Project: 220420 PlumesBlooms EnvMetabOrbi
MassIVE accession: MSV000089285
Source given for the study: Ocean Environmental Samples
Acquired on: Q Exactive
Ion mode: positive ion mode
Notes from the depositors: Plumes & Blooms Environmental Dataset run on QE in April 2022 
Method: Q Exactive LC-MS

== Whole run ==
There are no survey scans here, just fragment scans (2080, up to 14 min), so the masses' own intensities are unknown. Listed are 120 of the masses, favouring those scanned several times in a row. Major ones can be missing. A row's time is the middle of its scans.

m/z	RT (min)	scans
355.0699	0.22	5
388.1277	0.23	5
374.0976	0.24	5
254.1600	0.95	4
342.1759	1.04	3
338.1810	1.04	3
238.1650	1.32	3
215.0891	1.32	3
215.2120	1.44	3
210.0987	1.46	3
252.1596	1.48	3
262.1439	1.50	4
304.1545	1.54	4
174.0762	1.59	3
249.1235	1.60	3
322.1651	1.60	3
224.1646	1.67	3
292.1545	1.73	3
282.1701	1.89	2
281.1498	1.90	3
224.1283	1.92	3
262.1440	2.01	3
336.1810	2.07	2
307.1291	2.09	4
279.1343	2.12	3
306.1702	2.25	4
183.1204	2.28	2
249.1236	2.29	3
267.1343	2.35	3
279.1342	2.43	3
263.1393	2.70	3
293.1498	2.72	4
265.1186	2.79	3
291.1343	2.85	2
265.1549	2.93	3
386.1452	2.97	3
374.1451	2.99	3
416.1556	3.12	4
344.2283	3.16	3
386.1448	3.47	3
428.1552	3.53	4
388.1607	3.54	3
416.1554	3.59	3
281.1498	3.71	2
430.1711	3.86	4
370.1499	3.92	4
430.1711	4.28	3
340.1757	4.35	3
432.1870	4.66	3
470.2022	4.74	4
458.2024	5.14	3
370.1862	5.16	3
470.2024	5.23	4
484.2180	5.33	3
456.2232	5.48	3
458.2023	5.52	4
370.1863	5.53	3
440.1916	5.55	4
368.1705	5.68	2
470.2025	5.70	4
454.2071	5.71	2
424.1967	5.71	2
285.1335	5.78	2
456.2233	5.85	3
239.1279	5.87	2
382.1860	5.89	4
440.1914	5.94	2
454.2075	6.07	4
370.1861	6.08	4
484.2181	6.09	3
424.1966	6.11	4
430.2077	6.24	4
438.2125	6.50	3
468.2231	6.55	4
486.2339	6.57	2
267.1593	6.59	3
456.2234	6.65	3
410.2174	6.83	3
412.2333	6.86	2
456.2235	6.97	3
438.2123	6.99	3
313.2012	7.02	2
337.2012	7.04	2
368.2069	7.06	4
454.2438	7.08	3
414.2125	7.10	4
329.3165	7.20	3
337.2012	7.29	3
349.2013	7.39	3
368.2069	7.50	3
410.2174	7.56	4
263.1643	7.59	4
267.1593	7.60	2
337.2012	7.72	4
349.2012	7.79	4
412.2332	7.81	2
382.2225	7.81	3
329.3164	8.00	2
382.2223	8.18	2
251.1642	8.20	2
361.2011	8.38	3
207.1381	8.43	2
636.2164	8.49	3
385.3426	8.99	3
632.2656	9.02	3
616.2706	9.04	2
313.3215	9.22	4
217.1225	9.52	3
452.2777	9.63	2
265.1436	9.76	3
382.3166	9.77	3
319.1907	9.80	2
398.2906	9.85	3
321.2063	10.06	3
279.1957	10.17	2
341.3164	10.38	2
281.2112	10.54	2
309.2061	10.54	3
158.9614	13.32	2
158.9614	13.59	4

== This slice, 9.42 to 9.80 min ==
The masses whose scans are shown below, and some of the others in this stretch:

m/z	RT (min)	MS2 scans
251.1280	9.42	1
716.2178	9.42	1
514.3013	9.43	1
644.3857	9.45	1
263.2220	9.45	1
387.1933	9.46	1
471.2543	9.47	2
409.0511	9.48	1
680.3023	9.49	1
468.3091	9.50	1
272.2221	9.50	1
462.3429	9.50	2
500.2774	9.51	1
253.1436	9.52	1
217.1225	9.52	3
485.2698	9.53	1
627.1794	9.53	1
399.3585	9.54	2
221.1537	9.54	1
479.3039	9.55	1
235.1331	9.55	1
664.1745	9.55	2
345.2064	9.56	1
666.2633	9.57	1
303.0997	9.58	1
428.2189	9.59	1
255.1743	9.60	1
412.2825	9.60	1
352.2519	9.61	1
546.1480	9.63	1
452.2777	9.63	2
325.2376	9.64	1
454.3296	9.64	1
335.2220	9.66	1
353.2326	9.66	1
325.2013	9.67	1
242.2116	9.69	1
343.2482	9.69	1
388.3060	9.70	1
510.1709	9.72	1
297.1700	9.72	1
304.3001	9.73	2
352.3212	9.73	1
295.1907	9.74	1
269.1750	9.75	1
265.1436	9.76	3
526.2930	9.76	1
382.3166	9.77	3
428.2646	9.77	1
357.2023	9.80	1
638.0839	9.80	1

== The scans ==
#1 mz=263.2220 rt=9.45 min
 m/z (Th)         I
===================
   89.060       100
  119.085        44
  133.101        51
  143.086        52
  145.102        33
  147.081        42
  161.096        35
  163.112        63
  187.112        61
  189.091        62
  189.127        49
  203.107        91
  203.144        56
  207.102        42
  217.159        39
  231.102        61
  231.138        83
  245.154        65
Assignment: Composition C14H31O4+; not identified further. A better scan would help confirm this. Much of the strong signal is not assigned to this ion.

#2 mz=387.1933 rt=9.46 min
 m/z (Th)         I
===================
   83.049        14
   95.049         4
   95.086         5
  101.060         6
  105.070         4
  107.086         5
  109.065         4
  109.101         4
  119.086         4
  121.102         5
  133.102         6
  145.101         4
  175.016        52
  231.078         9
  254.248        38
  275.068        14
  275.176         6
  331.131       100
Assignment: Likely formula C21H26N2O5 ([M+H]+, ion C21H27N2O5+).

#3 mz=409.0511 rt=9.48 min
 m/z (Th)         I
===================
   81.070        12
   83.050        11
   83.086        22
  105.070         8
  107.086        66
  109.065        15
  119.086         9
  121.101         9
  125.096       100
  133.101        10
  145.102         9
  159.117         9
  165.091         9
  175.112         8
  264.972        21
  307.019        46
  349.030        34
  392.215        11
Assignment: Precursor loses C2H4O2 to 349.030. Small ions: 165.091 C10H13O2+, 159.117 C12H15+, 145.102 C11H13+, 133.101 C10H13+, 125.096 C8H13O+, 121.101 C9H13+, 119.086 C9H11+, 109.065 C7H9O+, 107.086 C8H11+, 105.070 C8H9+, 83.086 C6H11+, 83.050 C5H7O+, 81.070 C6H9+. Formula candidates: C12H19NaO12P+, score 0.20.

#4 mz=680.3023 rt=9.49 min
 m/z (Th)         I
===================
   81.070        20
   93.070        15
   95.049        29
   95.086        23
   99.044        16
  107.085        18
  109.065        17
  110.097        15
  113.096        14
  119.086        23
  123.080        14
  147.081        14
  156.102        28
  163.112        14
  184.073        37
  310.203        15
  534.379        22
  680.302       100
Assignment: Small ions: 163.112 C11H15O+, 156.102 C8H14NO2+, 123.080 C8H11O+, 119.086 C9H11+, 113.096 C7H13O+, 110.097 C7H12N+, 109.065 C7H9O+, 107.085 C8H11+, 99.044 C5H7O2+, 95.086 C7H11+, 95.049 C6H7O+, 93.070 C7H9+, 81.070 C6H9+. Formula candidates: C44H42NO6+, score 0.26.

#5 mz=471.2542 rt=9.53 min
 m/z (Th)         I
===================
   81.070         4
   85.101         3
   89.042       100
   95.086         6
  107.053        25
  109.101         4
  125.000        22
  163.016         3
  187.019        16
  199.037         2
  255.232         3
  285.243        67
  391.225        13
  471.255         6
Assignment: Best ion formula, uncertain: C21H44O7PS+. Estimated probability 0.54.
Fragment ions:
- 89.042 C4H9S+
- 95.086 C7H11+
- 107.053 C4H11OS+
- 125.000 C2H6O4P+
- 285.243 C17H33O3+ loss of C4H11O4PS
- 391.225 C19H36O6P+
- 471.255 precursor

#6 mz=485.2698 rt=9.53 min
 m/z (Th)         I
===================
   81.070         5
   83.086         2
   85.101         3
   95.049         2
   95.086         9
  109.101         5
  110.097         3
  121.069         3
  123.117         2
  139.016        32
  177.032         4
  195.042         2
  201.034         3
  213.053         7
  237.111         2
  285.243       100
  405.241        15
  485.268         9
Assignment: Small ions: 95.086 C7H11+, 81.070 C6H9+.

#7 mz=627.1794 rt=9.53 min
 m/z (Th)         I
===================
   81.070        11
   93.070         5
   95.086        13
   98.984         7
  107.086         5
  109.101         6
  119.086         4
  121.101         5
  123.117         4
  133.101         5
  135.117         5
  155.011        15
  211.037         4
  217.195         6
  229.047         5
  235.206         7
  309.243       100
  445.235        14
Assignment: Small ions: 133.101 C10H13+, 121.101 C9H13+, 109.101 C8H13+, 95.086 C7H11+, 93.070 C7H9+, 81.070 C6H9+.

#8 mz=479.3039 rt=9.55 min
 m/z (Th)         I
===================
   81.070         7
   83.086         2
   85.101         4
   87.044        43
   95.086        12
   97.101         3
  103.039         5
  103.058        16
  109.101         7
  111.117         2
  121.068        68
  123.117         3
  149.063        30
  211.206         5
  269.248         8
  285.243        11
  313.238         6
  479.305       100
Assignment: Formula candidates: C24H47O7S+, score 0.83. If right, neutral C24H46O7S, [M+H]+. If C24H47O7S+: fragment formulas: 313.238 C18H33O4+, 285.243 C17H33O3+, 269.248 C17H33O2+, 211.206 C14H27O+, 149.063 C6H13O2S+, 123.117 C9H15+, 121.068 C5H13OS+, 109.101 C8H13+, 103.058 C5H11S+, 103.039 C4H7O3+, 97.101 C7H13+, 95.086 C7H11+, 87.044 C4H7O2+, 85.101 C6H13+, 81.070 C6H9+.

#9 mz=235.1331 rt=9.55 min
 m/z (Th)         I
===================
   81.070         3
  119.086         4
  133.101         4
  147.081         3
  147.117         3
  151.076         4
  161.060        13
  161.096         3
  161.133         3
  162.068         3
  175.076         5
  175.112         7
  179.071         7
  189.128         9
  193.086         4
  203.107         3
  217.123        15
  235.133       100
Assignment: Level 3: related to the [M+H]+ ion of 8a-methyl-3,5-dimethylidene-dodecahydronaphtho[2,3-b]furan-2-one, C=C1C(=O)OC2CC3(C)CCCC(=C)C3CC12, with +O -CH2 (+1.9793 Da). Ion C14H19O3+, neutral C14H18O3. The link is tentative.
Fragment ions:
- 81.070 C6H9+ loss of C8H10O3
- 119.086 C9H11+ loss of C5H8O3
- 133.101 C10H13+ loss of C4H6O3
- 147.081 C10H11O+ loss of C4H8O2
- 147.117 C11H15+ loss of C3H4O3
- 151.076 C9H11O2+ loss of C5H8O
- 161.060 C10H9O2+ loss of C4H10O
- 161.096 C11H13O+ loss of C3H6O2
- 161.133 C12H17+ loss of C2H2O3
- 175.076 C11H11O2+ loss of C3H8O
- 179.071 C10H11O3+ loss of C4H8
- 189.128 C13H17O+ loss of CH2O2
- 193.086 C11H13O3+ loss of C3H6
- 217.123 C14H17O2+ loss of H2O
- 235.133 precursor

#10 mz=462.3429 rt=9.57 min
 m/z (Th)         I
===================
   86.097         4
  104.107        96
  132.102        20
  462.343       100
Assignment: Tentatively LDGCC 14:0, CCCCCCCCCCCCCC(=O)OCC(O)COC(OCC[N+](C)(C)C)C(=O)[O-] or a related isomer (C24H47NO7, [M+H]+). Estimated probability 0.63.
Fragment ions:
- 104.107 C5H14NO+
- 132.102 C6H14NO2+
- 462.343 precursor

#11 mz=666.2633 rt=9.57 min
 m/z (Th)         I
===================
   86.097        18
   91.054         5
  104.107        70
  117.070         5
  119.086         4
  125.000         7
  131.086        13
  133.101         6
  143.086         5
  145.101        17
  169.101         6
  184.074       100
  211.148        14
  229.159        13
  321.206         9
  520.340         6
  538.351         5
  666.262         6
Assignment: Small ions: 169.101 C13H13+, 145.101 C11H13+, 143.086 C11H11+, 133.101 C10H13+, 131.086 C10H11+, 104.107 C5H14NO+, 91.054 C7H7+, 86.097 C5H12N+. Possible markers: 104.107 (choline).

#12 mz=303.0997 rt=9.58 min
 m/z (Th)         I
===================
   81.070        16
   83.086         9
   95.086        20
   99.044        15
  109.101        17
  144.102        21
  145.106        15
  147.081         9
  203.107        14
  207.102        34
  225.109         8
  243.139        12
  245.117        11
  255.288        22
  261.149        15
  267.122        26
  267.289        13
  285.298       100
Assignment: Composition C15H20KO4+; not identified further. A better scan would help confirm this. Much of the strong signal is not assigned to this ion.

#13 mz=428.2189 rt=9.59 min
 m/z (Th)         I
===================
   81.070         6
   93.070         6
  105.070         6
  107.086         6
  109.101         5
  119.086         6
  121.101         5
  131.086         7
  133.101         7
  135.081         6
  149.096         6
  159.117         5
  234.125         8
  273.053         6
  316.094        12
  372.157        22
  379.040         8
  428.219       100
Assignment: Reads as metal adduct ion. Estimated probability 0.66.

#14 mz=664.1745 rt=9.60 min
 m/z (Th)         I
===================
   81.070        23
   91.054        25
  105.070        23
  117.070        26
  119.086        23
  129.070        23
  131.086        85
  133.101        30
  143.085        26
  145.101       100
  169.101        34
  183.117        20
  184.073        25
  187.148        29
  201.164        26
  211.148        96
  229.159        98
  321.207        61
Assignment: Small ions: 169.101 C13H13+, 145.101 C11H13+, 143.085 C11H11+, 133.101 C10H13+, 131.086 C10H11+, 129.070 C10H9+, 119.086 C9H11+, 117.070 C9H9+, 105.070 C8H9+, 91.054 C7H7+, 81.070 C6H9+. Possible markers: 91.054 (benzyl or tropylium).

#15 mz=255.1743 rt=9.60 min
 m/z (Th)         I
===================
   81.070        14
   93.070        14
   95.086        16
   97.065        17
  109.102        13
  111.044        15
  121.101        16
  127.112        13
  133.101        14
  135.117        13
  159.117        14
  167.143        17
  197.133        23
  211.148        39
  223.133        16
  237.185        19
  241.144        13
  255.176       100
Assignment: Best ion formula, uncertain: C18H23O+. Estimated probability 0.89.
Fragment ions:
- 81.070 C6H9+ loss of C12H14O
- 93.070 C7H9+ loss of C11H14O
- 95.086 C7H11+ loss of C11H12O
- 97.065 C6H9O+ loss of C12H14
- 109.102 C8H13+ loss of C10H10O
- 121.101 C9H13+ loss of C9H10O
- 127.112 C8H15O+ loss of C10H8
- 133.101 C10H13+ loss of C8H10O
- 135.117 C10H15+ loss of C8H8O
- 159.117 C12H15+ loss of C6H8O
- 167.143 C11H19O+ loss of C7H4
- 197.133 C15H17+ loss of C3H6O
- 211.148 C16H19+ loss of C2H4O
- 255.176 precursor

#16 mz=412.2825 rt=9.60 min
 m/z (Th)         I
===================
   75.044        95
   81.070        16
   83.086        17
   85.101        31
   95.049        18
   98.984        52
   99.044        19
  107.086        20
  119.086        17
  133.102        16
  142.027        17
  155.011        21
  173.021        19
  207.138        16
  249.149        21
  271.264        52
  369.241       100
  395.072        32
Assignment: Tentatively the lipid LPE O-14:0 (C19H42NO6P, [M+H]+). Estimated probability 0.51.
Fragment ions:
- 75.044 C3H7O2+
- 81.070 C6H9+
- 83.086 C6H11+
- 85.101 C6H13+
- 95.049 C6H7O+
- 98.984 H4O4P+
- 99.044 C5H7O2+
- 107.086 C8H11+
- 119.086 C9H11+
- 133.102 C10H13+
- 142.027 C2H9NO4P+
- 155.011 C3H8O5P+
- 173.021 C3H10O6P+
- 207.138 C13H19O2+
- 271.264 C17H35O2+ loss of C2H8NO4P
- 369.241 C17H38O6P+ loss of C2H5N

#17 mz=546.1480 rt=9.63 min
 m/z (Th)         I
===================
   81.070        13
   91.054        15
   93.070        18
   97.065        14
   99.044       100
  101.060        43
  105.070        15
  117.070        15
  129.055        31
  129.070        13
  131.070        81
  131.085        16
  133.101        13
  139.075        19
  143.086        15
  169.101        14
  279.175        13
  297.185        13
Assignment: Small ions: 169.101 C13H13+, 143.086 C11H11+, 139.075 C8H11O2+, 133.101 C10H13+, 131.085 C10H11+, 131.070 C6H11O3+, 129.070 C10H9+, 129.055 C6H9O3+, 117.070 C9H9+, 105.070 C8H9+, 101.060 C5H9O2+, 99.044 C5H7O2+, 97.065 C6H9O+, 93.070 C7H9+, 91.054 C7H7+, 81.070 C6H9+.

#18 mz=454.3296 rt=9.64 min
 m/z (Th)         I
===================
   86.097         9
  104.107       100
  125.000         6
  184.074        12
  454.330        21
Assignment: Likely the lipid LPC O-14:0 (C22H48NO6P, [M+H]+). Estimated probability 0.80.
Fragment ions:
- 86.097 C5H12N+
- 104.107 C5H14NO+
- 125.000 C2H6O4P+
- 184.074 C5H15NO4P+
- 454.330 precursor

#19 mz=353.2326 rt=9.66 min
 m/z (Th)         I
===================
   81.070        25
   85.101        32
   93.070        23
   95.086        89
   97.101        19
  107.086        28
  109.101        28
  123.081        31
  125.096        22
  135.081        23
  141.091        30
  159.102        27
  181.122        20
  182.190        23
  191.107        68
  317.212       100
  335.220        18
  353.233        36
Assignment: Precursor loses 2 H2O to 317.212. Small ions: 159.102 C8H15O3+, 141.091 C8H13O2+, 135.081 C9H11O+, 125.096 C8H13O+, 123.081 C8H11O+, 109.101 C8H13+, 107.086 C8H11+, 97.101 C7H13+, 95.086 C7H11+, 93.070 C7H9+, 85.101 C6H13+, 81.070 C6H9+.

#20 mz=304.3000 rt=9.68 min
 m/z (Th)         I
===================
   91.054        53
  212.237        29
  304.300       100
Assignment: Benzododecinium, CCCCCCCCCCCC[N+](C)(C)Cc1ccccc1 or a close isomer (C21H38N, [M]+). Estimated probability 0.97. Likely class: Benzene and substituted derivatives.
Fragment ions:
- 91.054 C7H7+
- 212.237 C14H30N+ loss of C7H8
- 304.300 precursor

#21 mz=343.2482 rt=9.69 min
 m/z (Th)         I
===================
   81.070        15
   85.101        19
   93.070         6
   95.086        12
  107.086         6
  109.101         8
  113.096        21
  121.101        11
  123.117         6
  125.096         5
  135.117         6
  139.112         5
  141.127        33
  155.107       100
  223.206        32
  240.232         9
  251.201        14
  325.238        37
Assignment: Composition C19H35O5+; not identified further. Estimated probability 0.94.
Fragment ions:
- 81.070 C6H9+
- 85.101 C6H13+
- 93.070 C7H9+
- 95.086 C7H11+
- 107.086 C8H11+
- 109.101 C8H13+
- 113.096 C7H13O+
- 121.101 C9H13+
- 123.117 C9H15+
- 125.096 C8H13O+
- 135.117 C10H15+
- 139.112 C9H15O+
- 141.127 C9H17O+
- 155.107 C9H15O2+ loss of C10H20O3
- 223.206 C15H27O+ loss of C4H8O4
- 251.201 C16H27O2+ loss of C3H8O3
- 325.238 C19H33O4+ loss of H2O

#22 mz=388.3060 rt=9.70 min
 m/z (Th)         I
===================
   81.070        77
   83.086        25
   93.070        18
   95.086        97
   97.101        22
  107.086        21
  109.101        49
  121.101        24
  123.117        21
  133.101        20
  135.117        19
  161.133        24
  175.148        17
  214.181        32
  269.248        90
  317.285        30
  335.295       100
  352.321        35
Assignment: Best ion formula, uncertain: C21H42NO5+. Estimated probability 0.88.
Fragment ions:
- 81.070 C6H9+
- 83.086 C6H11+
- 93.070 C7H9+
- 95.086 C7H11+
- 97.101 C7H13+
- 107.086 C8H11+
- 109.101 C8H13+
- 121.101 C9H13+
- 123.117 C9H15+
- 133.101 C10H13+
- 135.117 C10H15+
- 161.133 C12H17+
- 175.148 C13H19+
- 214.181 C12H24NO2+ loss of C9H18O3
- 269.248 C17H33O2+ loss of C4H9NO3

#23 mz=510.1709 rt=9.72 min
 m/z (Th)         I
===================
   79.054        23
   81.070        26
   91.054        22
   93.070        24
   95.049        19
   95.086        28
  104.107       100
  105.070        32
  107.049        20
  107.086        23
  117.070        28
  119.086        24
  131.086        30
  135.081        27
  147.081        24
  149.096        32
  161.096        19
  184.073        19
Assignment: Small ions: 149.096 C10H13O+, 135.081 C9H11O+, 131.086 C10H11+, 119.086 C9H11+, 117.070 C9H9+, 107.086 C8H11+, 107.049 C7H7O+, 105.070 C8H9+, 104.107 C5H14NO+, 95.086 C7H11+, 95.049 C6H7O+, 93.070 C7H9+, 91.054 C7H7+, 81.070 C6H9+, 79.054 C6H7+. Possible markers: 104.107 (choline), 91.054 (benzyl or tropylium). Formula candidates: C34H24NO4+, score 0.37.

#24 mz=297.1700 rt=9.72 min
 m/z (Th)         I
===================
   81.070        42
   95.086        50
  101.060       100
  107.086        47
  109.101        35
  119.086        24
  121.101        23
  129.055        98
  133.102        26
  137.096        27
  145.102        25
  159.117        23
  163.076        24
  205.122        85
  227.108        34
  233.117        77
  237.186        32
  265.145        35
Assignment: Likely formula C16H24O5 ([M+H]+, ion C16H25O5+). Estimated probability 0.89.
Fragment ions:
- 81.070 C6H9+
- 95.086 C7H11+
- 101.060 C5H9O2+ loss of C11H16O3
- 107.086 C8H11+ loss of C8H14O5
- 109.101 C8H13+ loss of C8H12O5
- 119.086 C9H11+ loss of C7H14O5
- 121.101 C9H13+ loss of C7H12O5
- 129.055 C6H9O3+ loss of C10H16O2
- 133.102 C10H13+ loss of C6H12O5
- 137.096 C9H13O+ loss of C7H12O4
- 145.102 C11H13+ loss of C5H12O5
- 159.117 C12H15+ loss of C4H10O5
- 163.076 C10H11O2+ loss of C6H14O3
- 205.122 C13H17O2+ loss of C3H8O3
- 233.117 C14H17O3+

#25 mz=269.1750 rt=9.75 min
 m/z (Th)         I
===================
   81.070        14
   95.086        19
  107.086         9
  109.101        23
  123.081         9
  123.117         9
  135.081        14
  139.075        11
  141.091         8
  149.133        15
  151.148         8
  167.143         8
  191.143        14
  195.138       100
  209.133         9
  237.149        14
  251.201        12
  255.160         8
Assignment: Likely formula C15H24O4 ([M+H]+, ion C15H25O4+). Estimated probability 0.89.
Fragment ions:
- 81.070 C6H9+ loss of C9H16O4
- 95.086 C7H11+ loss of C8H14O4
- 107.086 C8H11+ loss of C7H14O4
- 109.101 C8H13+ loss of C7H12O4
- 123.081 C8H11O+ loss of C7H14O3
- 123.117 C9H15+ loss of C6H10O4
- 135.081 C9H11O+ loss of C6H14O3
- 139.075 C8H11O2+ loss of C7H14O2
- 141.091 C8H13O2+ loss of C7H12O2
- 149.133 C11H17+ loss of C4H8O4
- 151.148 C11H19+ loss of C4H6O4
- 167.143 C11H19O+ loss of C4H6O3
- 191.143 C13H19O+ loss of C2H6O3
- 195.138 C12H19O2+ loss of C3H6O2
- 237.149 C14H21O3+ loss of CH4O
- 255.160 C14H23O4+ loss of CH2

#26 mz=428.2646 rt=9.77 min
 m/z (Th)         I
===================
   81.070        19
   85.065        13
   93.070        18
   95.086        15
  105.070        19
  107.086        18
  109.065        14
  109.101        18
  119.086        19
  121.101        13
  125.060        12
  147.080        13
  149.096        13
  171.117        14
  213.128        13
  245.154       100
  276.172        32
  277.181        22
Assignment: Best ion formula, uncertain: C22H38NO7+. Another ion of the same compound would help confirm this. Estimated probability 0.72.
Fragment ions:
- 81.070 C6H9+
- 85.065 C5H9O+
- 93.070 C7H9+
- 95.086 C7H11+
- 105.070 C8H9+
- 107.086 C8H11+
- 109.065 C7H9O+
- 109.101 C8H13+
- 119.086 C9H11+
- 121.101 C9H13+
- 125.060 C7H9O2+
- 147.080 C10H11O+
- 149.096 C10H13O+
- 171.117 C13H15+
- 213.128 C15H17O+
- 276.172 C17H24O3+•
- 277.181 C17H25O3+ loss of C5H13NO4

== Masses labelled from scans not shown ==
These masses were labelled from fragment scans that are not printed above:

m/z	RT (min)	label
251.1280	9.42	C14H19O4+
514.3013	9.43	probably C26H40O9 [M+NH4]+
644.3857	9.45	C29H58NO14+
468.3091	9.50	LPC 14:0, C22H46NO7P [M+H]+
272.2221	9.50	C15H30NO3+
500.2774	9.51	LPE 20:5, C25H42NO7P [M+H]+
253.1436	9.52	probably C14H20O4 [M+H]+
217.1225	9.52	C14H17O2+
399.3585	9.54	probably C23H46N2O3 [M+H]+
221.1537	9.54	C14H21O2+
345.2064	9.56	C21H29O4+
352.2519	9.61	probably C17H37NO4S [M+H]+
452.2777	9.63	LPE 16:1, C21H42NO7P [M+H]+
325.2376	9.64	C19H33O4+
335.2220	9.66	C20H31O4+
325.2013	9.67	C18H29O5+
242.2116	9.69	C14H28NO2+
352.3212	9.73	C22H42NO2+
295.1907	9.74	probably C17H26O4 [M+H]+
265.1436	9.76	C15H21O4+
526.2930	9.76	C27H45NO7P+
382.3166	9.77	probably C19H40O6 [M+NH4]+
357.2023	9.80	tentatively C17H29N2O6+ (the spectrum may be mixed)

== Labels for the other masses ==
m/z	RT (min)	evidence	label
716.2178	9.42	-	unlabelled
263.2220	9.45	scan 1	probably C14H31O4+ (the spectrum may be mixed)
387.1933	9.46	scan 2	probably C21H26N2O5 [M+H]+
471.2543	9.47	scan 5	tentatively C21H44O7PS+
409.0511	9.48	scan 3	unlabelled
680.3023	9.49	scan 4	unlabelled
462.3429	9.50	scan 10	tentatively LDGCC 14:0 or an isomer, C24H47NO7 [M+H]+
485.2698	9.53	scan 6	unlabelled
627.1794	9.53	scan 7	unlabelled
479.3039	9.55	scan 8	unlabelled
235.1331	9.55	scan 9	probably C14H18O3 [M+H]+
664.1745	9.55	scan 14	unlabelled
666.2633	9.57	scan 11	unlabelled
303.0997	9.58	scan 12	probably C15H20KO4+ (the spectrum may be mixed)
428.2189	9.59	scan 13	probably a metal adduct ion
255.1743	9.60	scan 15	tentatively C18H23O+
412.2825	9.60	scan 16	tentatively LPE O-14:0, C19H42NO6P [M+H]+
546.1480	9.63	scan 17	unlabelled
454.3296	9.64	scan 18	likely LPC O-14:0, C22H48NO6P [M+H]+
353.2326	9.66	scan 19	unlabelled
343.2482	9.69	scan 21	C19H35O5+
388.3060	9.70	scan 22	tentatively C21H42NO5+
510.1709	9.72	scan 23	unlabelled
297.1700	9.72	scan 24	probably C16H24O5 [M+H]+
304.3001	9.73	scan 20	Benzododecinium or an isomer, C21H38N [M]+, usually a lab contaminant
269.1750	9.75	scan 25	probably C15H24O4 [M+H]+
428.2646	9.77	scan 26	tentatively C22H38NO7+
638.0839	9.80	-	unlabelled